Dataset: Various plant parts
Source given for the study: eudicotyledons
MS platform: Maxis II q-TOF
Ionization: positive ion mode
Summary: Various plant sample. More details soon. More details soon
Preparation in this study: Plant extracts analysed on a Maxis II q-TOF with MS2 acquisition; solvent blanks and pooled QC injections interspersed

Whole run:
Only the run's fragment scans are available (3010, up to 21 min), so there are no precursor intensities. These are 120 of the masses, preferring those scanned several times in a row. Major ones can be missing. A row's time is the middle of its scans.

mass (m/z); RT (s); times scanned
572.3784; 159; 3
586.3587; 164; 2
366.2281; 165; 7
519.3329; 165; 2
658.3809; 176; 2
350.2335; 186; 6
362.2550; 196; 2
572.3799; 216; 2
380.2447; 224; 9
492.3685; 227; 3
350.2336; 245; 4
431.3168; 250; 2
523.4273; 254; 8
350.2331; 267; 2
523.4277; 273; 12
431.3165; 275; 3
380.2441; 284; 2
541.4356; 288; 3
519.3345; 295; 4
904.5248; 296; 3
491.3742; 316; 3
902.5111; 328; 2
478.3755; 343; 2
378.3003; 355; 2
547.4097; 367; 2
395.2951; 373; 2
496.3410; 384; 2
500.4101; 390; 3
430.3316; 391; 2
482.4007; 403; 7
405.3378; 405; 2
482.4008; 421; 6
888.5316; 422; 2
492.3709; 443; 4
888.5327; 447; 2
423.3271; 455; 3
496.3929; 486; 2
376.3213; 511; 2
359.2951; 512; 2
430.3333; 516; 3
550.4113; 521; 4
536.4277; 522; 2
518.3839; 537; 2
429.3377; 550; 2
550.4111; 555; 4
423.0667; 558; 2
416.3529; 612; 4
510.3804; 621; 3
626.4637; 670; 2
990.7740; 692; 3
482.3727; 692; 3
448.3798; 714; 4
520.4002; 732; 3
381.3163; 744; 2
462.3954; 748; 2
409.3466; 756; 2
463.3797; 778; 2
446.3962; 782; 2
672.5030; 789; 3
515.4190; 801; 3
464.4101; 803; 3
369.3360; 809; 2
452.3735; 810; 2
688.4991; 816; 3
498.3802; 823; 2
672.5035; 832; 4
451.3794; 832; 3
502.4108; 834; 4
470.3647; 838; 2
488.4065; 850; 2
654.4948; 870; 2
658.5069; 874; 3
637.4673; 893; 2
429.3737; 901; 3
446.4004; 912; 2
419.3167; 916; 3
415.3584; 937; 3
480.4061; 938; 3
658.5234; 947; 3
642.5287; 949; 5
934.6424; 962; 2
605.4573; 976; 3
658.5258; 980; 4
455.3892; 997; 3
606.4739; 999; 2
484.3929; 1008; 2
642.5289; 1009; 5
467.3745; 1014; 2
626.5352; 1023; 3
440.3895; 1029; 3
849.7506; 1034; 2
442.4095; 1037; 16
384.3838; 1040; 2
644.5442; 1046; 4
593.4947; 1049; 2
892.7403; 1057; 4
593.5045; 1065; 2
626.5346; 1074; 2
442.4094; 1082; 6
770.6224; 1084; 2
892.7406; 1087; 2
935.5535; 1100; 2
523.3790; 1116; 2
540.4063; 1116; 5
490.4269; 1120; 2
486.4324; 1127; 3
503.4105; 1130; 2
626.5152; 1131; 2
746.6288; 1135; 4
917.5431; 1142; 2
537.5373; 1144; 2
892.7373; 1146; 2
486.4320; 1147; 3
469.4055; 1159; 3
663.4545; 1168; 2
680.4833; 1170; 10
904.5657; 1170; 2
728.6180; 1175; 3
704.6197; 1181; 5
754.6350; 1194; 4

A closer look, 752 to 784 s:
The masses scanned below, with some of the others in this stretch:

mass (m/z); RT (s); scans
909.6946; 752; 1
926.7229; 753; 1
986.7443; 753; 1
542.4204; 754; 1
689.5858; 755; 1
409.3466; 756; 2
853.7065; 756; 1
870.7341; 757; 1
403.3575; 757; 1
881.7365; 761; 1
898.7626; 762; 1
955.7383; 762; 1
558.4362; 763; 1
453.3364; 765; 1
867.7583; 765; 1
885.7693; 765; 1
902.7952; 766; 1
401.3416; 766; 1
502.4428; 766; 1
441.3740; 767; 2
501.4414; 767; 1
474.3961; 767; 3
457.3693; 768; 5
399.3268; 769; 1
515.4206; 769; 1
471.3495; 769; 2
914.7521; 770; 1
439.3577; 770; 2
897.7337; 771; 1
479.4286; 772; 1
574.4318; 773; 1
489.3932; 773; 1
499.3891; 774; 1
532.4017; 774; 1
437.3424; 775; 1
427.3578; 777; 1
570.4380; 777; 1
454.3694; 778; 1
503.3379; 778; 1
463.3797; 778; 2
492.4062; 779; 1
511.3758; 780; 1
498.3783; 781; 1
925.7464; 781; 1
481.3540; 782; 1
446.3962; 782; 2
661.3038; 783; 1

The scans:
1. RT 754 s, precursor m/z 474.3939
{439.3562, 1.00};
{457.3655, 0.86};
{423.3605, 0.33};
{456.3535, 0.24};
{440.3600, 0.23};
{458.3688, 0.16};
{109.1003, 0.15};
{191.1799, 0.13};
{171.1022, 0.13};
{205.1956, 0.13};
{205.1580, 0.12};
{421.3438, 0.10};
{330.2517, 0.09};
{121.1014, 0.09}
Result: Composition C30H52NO3+; not identified further.
Annotated peaks: m/z 457.3655 C30H49O3+ loss of NH3; m/z 439.3562 C30H47O2+ loss of H2O + NH3; m/z 205.1956 C15H25+; m/z 205.1580 C14H21O+; m/z 191.1799 C14H23+; m/z 171.1022 C9H15O3+; m/z 109.1003 C8H13+

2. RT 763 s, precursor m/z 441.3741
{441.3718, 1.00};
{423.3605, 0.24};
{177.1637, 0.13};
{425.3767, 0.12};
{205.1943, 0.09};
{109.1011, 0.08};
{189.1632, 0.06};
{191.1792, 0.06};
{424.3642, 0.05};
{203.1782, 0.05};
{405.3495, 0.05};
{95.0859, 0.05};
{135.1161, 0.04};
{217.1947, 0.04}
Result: Composition C30H49O2+; not identified further.
Annotated peaks: m/z 441.3718 C30H49O2+ precursor; m/z 423.3605 C30H47O+ loss of H2O; m/z 405.3495 C30H45+ loss of 2 H2O; m/z 217.1947 C16H25+; m/z 205.1943 C15H25+; m/z 191.1792 C14H23+; m/z 189.1632 C14H21+; m/z 177.1637 C13H21+; m/z 109.1011 C8H13+; m/z 95.0859 C7H11+

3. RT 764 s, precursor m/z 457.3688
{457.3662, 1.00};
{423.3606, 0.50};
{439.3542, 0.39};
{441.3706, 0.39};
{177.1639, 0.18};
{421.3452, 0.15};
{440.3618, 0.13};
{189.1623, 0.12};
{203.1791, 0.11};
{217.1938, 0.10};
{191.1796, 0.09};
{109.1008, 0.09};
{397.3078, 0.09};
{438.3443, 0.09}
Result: Composition C30H49O3+; not identified further.

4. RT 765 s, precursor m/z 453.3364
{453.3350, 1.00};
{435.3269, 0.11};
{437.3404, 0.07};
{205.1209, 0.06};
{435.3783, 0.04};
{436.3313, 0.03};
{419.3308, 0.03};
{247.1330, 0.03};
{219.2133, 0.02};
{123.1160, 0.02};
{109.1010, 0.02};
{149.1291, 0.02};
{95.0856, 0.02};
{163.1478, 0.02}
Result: Composition C30H45O3+; not identified further.

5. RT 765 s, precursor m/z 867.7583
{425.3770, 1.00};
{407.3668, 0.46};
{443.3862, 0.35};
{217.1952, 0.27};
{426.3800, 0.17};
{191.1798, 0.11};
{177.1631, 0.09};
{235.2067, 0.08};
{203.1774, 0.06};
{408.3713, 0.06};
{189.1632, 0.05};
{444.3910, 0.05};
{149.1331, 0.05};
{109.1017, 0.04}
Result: Tentative composition C60H99O3+. Another ion of the same compound would help confirm this.
Annotated peaks: m/z 443.3862 C30H51O2+; m/z 425.3770 C30H49O+; m/z 407.3668 C30H47+; m/z 235.2067 C16H27O+; m/z 217.1952 C16H25+; m/z 191.1798 C14H23+; m/z 189.1632 C14H21+; m/z 177.1631 C13H21+; m/z 109.1017 C8H13+

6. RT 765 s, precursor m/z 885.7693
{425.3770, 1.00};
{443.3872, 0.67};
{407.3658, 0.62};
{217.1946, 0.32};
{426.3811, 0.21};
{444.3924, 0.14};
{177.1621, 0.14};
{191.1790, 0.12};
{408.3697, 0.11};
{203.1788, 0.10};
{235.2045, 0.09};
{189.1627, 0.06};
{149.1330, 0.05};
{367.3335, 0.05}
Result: Composition C60H101O4+; not identified further. Likely class: Prenol lipids.
Annotated peaks: m/z 443.3872 C30H51O2+; m/z 425.3770 C30H49O+; m/z 407.3658 C30H47+; m/z 235.2045 C16H27O+; m/z 217.1946 C16H25+; m/z 203.1788 C15H23+; m/z 191.1790 C14H23+

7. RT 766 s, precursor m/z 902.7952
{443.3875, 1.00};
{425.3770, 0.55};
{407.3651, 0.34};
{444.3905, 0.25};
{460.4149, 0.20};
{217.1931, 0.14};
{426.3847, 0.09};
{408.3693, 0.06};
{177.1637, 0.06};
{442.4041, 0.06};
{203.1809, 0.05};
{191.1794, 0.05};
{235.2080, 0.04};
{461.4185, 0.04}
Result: Composition C60H104NO4+; not identified further. Another ion of the same compound would help confirm this.
Annotated peaks: m/z 460.4149 C30H54NO2+; m/z 443.3875 C30H51O2+; m/z 442.4041 C30H52NO+; m/z 425.3770 C30H49O+; m/z 407.3651 C30H47+; m/z 191.1794 C14H23+; m/z 177.1637 C13H21+

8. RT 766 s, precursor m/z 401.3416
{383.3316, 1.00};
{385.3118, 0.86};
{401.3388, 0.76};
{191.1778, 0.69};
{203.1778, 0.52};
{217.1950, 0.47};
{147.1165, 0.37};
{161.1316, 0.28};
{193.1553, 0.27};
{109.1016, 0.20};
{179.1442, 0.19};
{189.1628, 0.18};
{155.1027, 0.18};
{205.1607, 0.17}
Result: Composition C27H45O2+; not identified further.
Annotated peaks: m/z 401.3388 C27H45O2+ precursor; m/z 385.3118 C26H41O2+ loss of CH4; m/z 383.3316 C27H43O+ loss of H2O; m/z 217.1950 C16H25+; m/z 189.1628 C14H21+; m/z 109.1016 C8H13+
Structure candidates for C27H44O2 [M+H]+, most likely first: 25-epoxycholesterol, CC(CCC1OC1(C)C)C1CCC2C3CC=C4CC(O)CCC4(C)C3CCC12C: 0.18; none of these: 0.82

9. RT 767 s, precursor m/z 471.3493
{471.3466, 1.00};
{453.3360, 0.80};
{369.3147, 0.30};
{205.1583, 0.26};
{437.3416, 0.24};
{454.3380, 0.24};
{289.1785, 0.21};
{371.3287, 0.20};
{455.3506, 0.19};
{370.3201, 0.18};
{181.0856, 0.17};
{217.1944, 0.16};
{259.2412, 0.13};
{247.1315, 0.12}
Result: Tentative composition C30H47O4+.
Annotated peaks: m/z 471.3466 C30H47O4+ precursor; m/z 453.3360 C30H45O3+ loss of H2O; m/z 371.3287 C26H43O+; m/z 369.3147 C26H41O+; m/z 289.1785 C18H25O3+; m/z 259.2412 C19H31+; m/z 247.1315 C15H19O3+; m/z 217.1944 C16H25+; m/z 205.1583 C14H21O+; m/z 181.0856 C10H13O3+

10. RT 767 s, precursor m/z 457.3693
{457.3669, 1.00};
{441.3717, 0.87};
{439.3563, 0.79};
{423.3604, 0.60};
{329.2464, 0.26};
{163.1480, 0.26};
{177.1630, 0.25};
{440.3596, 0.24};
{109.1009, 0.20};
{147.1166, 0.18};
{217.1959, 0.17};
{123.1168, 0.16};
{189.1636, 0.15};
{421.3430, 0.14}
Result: Composition C30H49O3+; not identified further.
Annotated peaks: m/z 457.3669 C30H49O3+ precursor; m/z 439.3563 C30H47O2+ loss of H2O; m/z 329.2464 C22H33O2+; m/z 217.1959 C16H25+; m/z 189.1636 C14H21+; m/z 177.1630 C13H21+; m/z 109.1009 C8H13+

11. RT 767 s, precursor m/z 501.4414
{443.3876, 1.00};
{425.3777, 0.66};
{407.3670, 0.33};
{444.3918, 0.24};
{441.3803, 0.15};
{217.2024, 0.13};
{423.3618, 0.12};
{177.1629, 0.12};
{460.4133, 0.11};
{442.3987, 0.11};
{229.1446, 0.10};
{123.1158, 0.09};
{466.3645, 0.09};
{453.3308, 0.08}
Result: Formula candidates: C32H57N2O2+, score 0.64. If right, neutral C32H56N2O2, [M+H]+. Under C32H57N2O2+: fragments: 460.4133 C30H54NO2+, 443.3876 C30H51O2+, 425.3777 C30H49O+, 423.3618 C30H47O+, 407.3670 C30H47+, 177.1629 C13H21+.

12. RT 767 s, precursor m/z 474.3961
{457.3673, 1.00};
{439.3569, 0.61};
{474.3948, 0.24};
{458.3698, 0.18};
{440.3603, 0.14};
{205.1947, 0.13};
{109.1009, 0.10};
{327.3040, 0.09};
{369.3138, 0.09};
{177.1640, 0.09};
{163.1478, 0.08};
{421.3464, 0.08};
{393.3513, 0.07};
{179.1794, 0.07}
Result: Likely formula C30H48O3 ([M+NH4]+, ion C30H52NO3+).
Annotated peaks: m/z 474.3948 C30H52NO3+ precursor; m/z 457.3673 C30H49O3+ loss of NH3; m/z 439.3569 C30H47O2+ loss of H2O + NH3; m/z 421.3464 C30H45O+ loss of 2 H2O + NH3; m/z 393.3513 C29H45+; m/z 369.3138 C26H41O+; m/z 327.3040 C24H39+; m/z 205.1947 C15H25+; m/z 179.1794 C13H23+; m/z 177.1640 C13H21+; m/z 109.1009 C8H13+

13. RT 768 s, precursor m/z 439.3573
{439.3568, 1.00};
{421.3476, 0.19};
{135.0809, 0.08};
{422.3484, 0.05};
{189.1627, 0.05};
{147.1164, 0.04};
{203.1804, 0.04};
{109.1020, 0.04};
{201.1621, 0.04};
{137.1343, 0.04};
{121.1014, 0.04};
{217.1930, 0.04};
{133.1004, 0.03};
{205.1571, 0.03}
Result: Composition C30H47O2+; not identified further.
Annotated peaks: m/z 439.3568 C30H47O2+ precursor; m/z 421.3476 C30H45O+ loss of H2O; m/z 203.1804 C15H23+; m/z 189.1627 C14H21+; m/z 135.0809 C9H11O+; m/z 109.1020 C8H13+

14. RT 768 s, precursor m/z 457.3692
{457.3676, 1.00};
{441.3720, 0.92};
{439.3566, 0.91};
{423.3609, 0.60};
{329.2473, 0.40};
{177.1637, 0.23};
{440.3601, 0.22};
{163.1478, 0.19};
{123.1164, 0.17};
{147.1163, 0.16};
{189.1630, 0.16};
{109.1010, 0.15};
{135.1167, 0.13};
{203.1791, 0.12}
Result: Composition C30H49O3+; not identified further.
Annotated peaks: m/z 457.3676 C30H49O3+ precursor; m/z 439.3566 C30H47O2+ loss of H2O; m/z 329.2473 C22H33O2+; m/z 203.1791 C15H23+; m/z 189.1630 C14H21+; m/z 177.1637 C13H21+; m/z 109.1010 C8H13+

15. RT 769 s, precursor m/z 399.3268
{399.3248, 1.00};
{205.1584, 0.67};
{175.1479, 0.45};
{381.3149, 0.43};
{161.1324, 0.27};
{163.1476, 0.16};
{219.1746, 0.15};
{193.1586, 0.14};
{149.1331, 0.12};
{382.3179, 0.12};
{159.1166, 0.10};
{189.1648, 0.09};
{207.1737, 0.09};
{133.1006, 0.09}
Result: Composition C27H43O2+; not identified further.
Annotated peaks: m/z 399.3248 C27H43O2+ precursor; m/z 381.3149 C27H41O+ loss of H2O; m/z 219.1746 C15H23O+; m/z 207.1737 C14H23O+; m/z 205.1584 C14H21O+; m/z 193.1586 C13H21O+; m/z 159.1166 C12H15+

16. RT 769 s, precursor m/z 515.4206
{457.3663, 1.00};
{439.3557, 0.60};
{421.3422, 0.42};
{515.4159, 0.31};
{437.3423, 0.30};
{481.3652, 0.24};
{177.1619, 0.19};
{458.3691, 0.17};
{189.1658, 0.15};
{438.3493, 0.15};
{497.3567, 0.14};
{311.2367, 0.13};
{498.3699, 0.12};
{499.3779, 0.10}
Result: Tentative composition C32H55N2O3+.
Annotated peaks: m/z 515.4159 C32H55N2O3+ precursor; m/z 457.3663 C30H49O3+ loss of C2H6N2; m/z 439.3557 C30H47O2+ loss of C2H8N2O; m/z 438.3493 C30H46O2+•; m/z 437.3423 C30H45O2+; m/z 421.3422 C25H45N2O3+ loss of C7H10; m/z 311.2367 C22H31O+
Structure candidates, most likely first: C=C(C)C1CCC2(NC(=O)NCCO)CCC3(C)C(CCC4C5(C)CCC(O)C(C)(C)C5CCC43C)C12 as [M+H]+: 0.13; C=C(C)C1CCC2(C=NO)CCC3(C)C(CCC4C5(C)CCC(OC(C)=O)C(C)(C)C5CCC43C)C12 as [M+NH4]+: 0.04; none of these: 0.83

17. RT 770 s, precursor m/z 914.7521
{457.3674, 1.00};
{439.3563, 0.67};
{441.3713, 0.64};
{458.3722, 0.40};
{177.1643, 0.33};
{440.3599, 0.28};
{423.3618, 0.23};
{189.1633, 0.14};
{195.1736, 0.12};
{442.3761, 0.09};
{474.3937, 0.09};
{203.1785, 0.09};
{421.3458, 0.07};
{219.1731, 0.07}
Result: Unassigned.

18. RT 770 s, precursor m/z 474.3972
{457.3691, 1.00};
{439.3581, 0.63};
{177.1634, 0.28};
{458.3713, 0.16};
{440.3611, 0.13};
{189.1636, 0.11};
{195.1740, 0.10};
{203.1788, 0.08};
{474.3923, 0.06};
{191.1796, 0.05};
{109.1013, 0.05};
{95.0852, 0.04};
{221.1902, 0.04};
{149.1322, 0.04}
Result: Likely formula C30H48O3 ([M+NH4]+, ion C30H52NO3+).
Annotated peaks: m/z 474.3923 C30H52NO3+ precursor; m/z 457.3691 C30H49O3+ loss of NH3; m/z 439.3581 C30H47O2+ loss of H2O + NH3; m/z 203.1788 C15H23+; m/z 195.1740 C13H23O+; m/z 191.1796 C14H23+; m/z 189.1636 C14H21+; m/z 177.1634 C13H21+; m/z 109.1013 C8H13+; m/z 95.0852 C7H11+

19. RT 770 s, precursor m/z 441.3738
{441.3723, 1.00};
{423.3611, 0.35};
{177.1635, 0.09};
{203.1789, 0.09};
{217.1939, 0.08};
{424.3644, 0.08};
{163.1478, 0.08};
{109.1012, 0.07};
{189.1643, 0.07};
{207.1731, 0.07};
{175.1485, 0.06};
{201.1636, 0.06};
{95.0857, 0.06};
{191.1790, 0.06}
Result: Composition C30H49O2+; not identified further.
Annotated peaks: m/z 441.3723 C30H49O2+ precursor; m/z 423.3611 C30H47O+ loss of H2O; m/z 217.1939 C16H25+; m/z 203.1789 C15H23+; m/z 201.1636 C15H21+; m/z 191.1790 C14H23+; m/z 189.1643 C14H21+; m/z 177.1635 C13H21+; m/z 109.1012 C8H13+; m/z 95.0857 C7H11+

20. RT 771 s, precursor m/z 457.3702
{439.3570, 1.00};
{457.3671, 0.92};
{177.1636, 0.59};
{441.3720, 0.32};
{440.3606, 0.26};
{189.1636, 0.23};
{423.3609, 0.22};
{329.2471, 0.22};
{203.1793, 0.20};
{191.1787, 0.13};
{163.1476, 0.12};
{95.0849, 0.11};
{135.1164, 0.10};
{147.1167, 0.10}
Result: Composition C30H49O3+; not identified further.
Annotated peaks: m/z 457.3671 C30H49O3+ precursor; m/z 439.3570 C30H47O2+ loss of H2O; m/z 329.2471 C22H33O2+; m/z 203.1793 C15H23+; m/z 191.1787 C14H23+; m/z 189.1636 C14H21+; m/z 177.1636 C13H21+; m/z 95.0849 C7H11+

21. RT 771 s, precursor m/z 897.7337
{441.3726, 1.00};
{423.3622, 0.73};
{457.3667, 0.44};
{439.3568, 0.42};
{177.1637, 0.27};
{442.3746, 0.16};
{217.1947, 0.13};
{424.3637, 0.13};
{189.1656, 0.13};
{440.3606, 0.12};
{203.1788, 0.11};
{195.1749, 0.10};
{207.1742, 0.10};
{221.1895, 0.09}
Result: Unknown.

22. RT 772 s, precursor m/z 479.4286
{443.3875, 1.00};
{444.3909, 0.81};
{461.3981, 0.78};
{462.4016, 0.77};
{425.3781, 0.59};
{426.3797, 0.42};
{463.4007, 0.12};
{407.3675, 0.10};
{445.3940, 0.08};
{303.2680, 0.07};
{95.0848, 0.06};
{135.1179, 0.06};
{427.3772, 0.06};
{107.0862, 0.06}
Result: Precursor loses NH3 to 462.4016, H2O + NH3 to 444.3909. By mass alone: 107.0862 C8H11+, 95.0848 C7H11+.

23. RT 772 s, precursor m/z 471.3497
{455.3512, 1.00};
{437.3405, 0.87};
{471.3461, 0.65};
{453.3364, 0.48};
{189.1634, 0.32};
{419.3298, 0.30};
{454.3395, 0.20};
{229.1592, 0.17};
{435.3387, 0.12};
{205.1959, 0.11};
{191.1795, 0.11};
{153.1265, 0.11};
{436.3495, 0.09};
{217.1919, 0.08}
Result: Likely formula C30H46O4 ([M+H]+, ion C30H47O4+).

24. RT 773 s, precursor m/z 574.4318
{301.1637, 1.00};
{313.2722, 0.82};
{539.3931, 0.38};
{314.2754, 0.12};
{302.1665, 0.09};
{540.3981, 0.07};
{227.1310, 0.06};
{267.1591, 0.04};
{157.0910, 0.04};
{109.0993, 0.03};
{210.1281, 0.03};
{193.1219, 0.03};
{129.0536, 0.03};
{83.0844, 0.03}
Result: Tentative composition C31H60NO8+.
Annotated peaks: m/z 539.3931 C31H55O7+ loss of H2O + NH3; m/z 313.2722 C19H37O3+; m/z 301.1637 C15H25O6+; m/z 267.1591 C15H23O4+

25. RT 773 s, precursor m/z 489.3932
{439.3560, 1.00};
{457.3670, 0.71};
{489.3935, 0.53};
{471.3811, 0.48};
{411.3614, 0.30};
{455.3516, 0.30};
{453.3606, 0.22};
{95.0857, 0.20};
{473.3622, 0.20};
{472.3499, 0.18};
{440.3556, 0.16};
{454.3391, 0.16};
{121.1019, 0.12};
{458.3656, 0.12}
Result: Composition C31H53O4+; not identified further.
Annotated peaks: m/z 489.3935 C31H53O4+ precursor; m/z 473.3622 C30H49O4+ loss of CH4; m/z 471.3811 C31H51O3+ loss of H2O; m/z 457.3670 C30H49O3+ loss of CH4O; m/z 455.3516 C30H47O3+; m/z 439.3560 C30H47O2+; m/z 411.3614 C29H47O+ loss of C2H6O3; m/z 95.0857 C7H11+

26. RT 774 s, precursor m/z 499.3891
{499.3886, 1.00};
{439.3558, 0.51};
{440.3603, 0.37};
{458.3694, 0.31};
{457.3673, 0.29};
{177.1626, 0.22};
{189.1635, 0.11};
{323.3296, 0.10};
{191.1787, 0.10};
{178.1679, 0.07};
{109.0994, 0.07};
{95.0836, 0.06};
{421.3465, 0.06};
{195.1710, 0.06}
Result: Unknown.

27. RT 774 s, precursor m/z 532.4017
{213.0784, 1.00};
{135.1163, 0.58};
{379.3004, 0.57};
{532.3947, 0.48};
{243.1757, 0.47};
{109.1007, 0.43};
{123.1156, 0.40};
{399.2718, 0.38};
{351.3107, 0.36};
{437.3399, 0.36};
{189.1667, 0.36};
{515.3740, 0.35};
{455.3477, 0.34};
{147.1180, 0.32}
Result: Tentative composition C32H54NO5+.

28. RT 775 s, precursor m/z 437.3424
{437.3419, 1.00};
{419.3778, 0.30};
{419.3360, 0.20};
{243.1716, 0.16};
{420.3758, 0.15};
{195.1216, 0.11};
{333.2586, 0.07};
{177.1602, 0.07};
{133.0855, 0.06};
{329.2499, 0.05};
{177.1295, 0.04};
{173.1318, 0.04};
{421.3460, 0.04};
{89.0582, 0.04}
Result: Tentative composition C30H45O2+.

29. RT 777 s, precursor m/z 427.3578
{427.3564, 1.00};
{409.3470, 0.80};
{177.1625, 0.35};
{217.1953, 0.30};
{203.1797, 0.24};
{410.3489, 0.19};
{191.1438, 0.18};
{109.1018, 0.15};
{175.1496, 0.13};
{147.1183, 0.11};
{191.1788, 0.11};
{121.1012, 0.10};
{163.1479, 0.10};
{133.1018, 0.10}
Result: Likely formula C29H46O2 ([M+H]+, ion C29H47O2+).
Annotated peaks: m/z 427.3564 C29H47O2+ precursor; m/z 409.3470 C29H45O+ loss of H2O; m/z 217.1953 C16H25+; m/z 203.1797 C15H23+; m/z 191.1788 C14H23+; m/z 191.1438 C13H19O+; m/z 109.1018 C8H13+

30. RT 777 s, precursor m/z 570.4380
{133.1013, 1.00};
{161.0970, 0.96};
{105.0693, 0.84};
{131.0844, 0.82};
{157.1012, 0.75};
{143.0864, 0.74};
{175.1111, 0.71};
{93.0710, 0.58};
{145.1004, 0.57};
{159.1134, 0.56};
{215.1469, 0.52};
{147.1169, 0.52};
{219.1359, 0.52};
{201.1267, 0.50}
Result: Composition C32H60NO7+; not identified further. A better scan would help confirm this.
Annotated peaks: m/z 201.1267 C14H17O+; m/z 175.1111 C12H15O+; m/z 161.0970 C11H13O+; m/z 157.1012 C12H13+; m/z 145.1004 C11H13+; m/z 143.0864 C11H11+; m/z 105.0693 C8H9+

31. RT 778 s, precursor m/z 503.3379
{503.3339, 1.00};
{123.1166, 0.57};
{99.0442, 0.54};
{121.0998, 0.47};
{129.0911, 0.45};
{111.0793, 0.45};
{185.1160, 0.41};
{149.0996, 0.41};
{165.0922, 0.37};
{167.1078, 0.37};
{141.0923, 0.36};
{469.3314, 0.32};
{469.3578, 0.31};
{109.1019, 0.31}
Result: Tentative composition C30H47O6+.

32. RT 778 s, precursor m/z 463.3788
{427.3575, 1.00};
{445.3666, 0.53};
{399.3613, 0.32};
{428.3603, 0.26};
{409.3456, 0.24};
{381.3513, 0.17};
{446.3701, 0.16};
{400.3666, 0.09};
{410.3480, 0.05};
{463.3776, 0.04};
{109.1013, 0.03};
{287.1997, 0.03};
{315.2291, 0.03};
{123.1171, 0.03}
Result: Composition C29H51O4+; not identified further.
Annotated peaks: m/z 463.3776 C29H51O4+ precursor; m/z 445.3666 C29H49O3+ loss of H2O; m/z 427.3575 C29H47O2+ loss of 2 H2O; m/z 409.3456 C29H45O+ loss of 3 H2O; m/z 399.3613 C28H47O+ loss of CH2O2 + H2O; m/z 381.3513 C28H45+

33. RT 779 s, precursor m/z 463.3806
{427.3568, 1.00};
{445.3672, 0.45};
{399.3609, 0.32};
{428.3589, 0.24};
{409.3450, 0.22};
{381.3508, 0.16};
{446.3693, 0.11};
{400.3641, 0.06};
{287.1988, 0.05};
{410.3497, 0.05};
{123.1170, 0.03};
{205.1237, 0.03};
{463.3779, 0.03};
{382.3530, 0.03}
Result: Composition C29H51O4+; not identified further.
Annotated peaks: m/z 463.3779 C29H51O4+ precursor; m/z 445.3672 C29H49O3+ loss of H2O; m/z 427.3568 C29H47O2+ loss of 2 H2O; m/z 409.3450 C29H45O+ loss of 3 H2O; m/z 399.3609 C28H47O+ loss of CH2O2 + H2O; m/z 381.3508 C28H45+

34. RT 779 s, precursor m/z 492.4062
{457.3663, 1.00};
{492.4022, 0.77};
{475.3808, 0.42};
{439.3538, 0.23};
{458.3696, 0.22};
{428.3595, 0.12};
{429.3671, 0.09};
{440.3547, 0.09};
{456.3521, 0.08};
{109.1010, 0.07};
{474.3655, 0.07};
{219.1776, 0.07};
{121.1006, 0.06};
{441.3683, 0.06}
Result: Likely formula C30H50O4 ([M+NH4]+, ion C30H54NO4+).
Annotated peaks: m/z 492.4022 C30H54NO4+ precursor; m/z 457.3663 C30H49O3+ loss of H2O + NH3; m/z 109.1010 C8H13+

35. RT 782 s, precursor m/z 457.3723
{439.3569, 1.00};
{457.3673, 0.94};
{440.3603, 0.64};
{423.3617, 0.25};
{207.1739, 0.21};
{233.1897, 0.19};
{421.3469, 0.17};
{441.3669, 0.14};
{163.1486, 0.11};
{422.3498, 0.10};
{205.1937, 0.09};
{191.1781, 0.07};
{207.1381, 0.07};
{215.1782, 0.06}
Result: Unassigned.

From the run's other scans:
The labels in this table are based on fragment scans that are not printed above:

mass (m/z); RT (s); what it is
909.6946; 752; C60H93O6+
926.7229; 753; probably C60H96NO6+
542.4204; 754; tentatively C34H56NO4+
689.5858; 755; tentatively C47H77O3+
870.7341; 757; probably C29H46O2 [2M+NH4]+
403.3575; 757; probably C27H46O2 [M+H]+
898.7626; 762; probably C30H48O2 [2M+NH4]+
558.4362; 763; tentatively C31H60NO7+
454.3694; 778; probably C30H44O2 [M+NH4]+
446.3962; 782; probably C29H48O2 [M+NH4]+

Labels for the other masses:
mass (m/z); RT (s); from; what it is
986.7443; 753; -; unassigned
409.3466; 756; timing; probably [M+H-H2O]+ of the molecule that gives 870.7341 (C29H46O2)
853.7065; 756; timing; probably [2M+H]+ of the molecule that gives 870.7341 (C29H46O2)
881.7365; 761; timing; probably [2M+H]+ of the molecule that gives 898.7626 (C30H48O2)
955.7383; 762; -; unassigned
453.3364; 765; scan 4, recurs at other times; probably C30H45O3+ (perhaps background, or a peak's tail)
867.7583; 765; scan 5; tentatively C60H99O3+
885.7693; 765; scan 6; C60H101O4+
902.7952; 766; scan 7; probably C60H104NO4+
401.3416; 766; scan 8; C27H45O2+
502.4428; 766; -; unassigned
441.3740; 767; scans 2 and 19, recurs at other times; C30H49O2+ (perhaps background, or a peak's tail)
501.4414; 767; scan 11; unassigned
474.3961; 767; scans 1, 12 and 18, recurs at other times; probably C30H48O3 [M+NH4]+ (perhaps background, or a peak's tail)
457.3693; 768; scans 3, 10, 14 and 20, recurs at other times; probably C30H49O3+ (perhaps background, or a peak's tail)
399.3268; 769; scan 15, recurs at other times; C27H43O2+ (perhaps background, or a peak's tail)
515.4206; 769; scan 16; tentatively C32H55N2O3+
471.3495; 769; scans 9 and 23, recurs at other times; probably C30H46O4 [M+H]+ (perhaps background, or a peak's tail)
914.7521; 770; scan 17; unassigned
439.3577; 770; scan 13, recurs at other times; C30H47O2+ (perhaps background, or a peak's tail)
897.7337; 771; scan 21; unassigned
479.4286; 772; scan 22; unassigned
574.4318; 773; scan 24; tentatively C31H60NO8+
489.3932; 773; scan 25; C31H53O4+
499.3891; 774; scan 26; unassigned
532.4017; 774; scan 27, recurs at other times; tentatively C32H54NO5+ (perhaps background, or a peak's tail)
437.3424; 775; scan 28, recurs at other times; tentatively C30H45O2+ (perhaps background, or a peak's tail)
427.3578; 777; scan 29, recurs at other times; probably C29H46O2 [M+H]+ (perhaps background, or a peak's tail)
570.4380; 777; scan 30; probably C32H60NO7+
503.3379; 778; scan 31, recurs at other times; tentatively C30H47O6+ (perhaps background, or a peak's tail)
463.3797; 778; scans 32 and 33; C29H51O4+
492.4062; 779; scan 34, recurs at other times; probably C30H50O4 [M+NH4]+ (perhaps background, or a peak's tail)
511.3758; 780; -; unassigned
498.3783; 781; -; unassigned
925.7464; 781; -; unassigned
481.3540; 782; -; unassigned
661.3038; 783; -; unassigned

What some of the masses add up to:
- At 757 s, 3 masses probably come from one molecule, C29H46O2: 870.7341 [2M+NH4]+, 409.3466 [M+H-H2O]+ and 853.7065 [2M+H]+.
- At 762 s, 2 masses probably come from one molecule, C30H48O2: 898.7626 [2M+NH4]+ and 881.7365 [2M+H]+.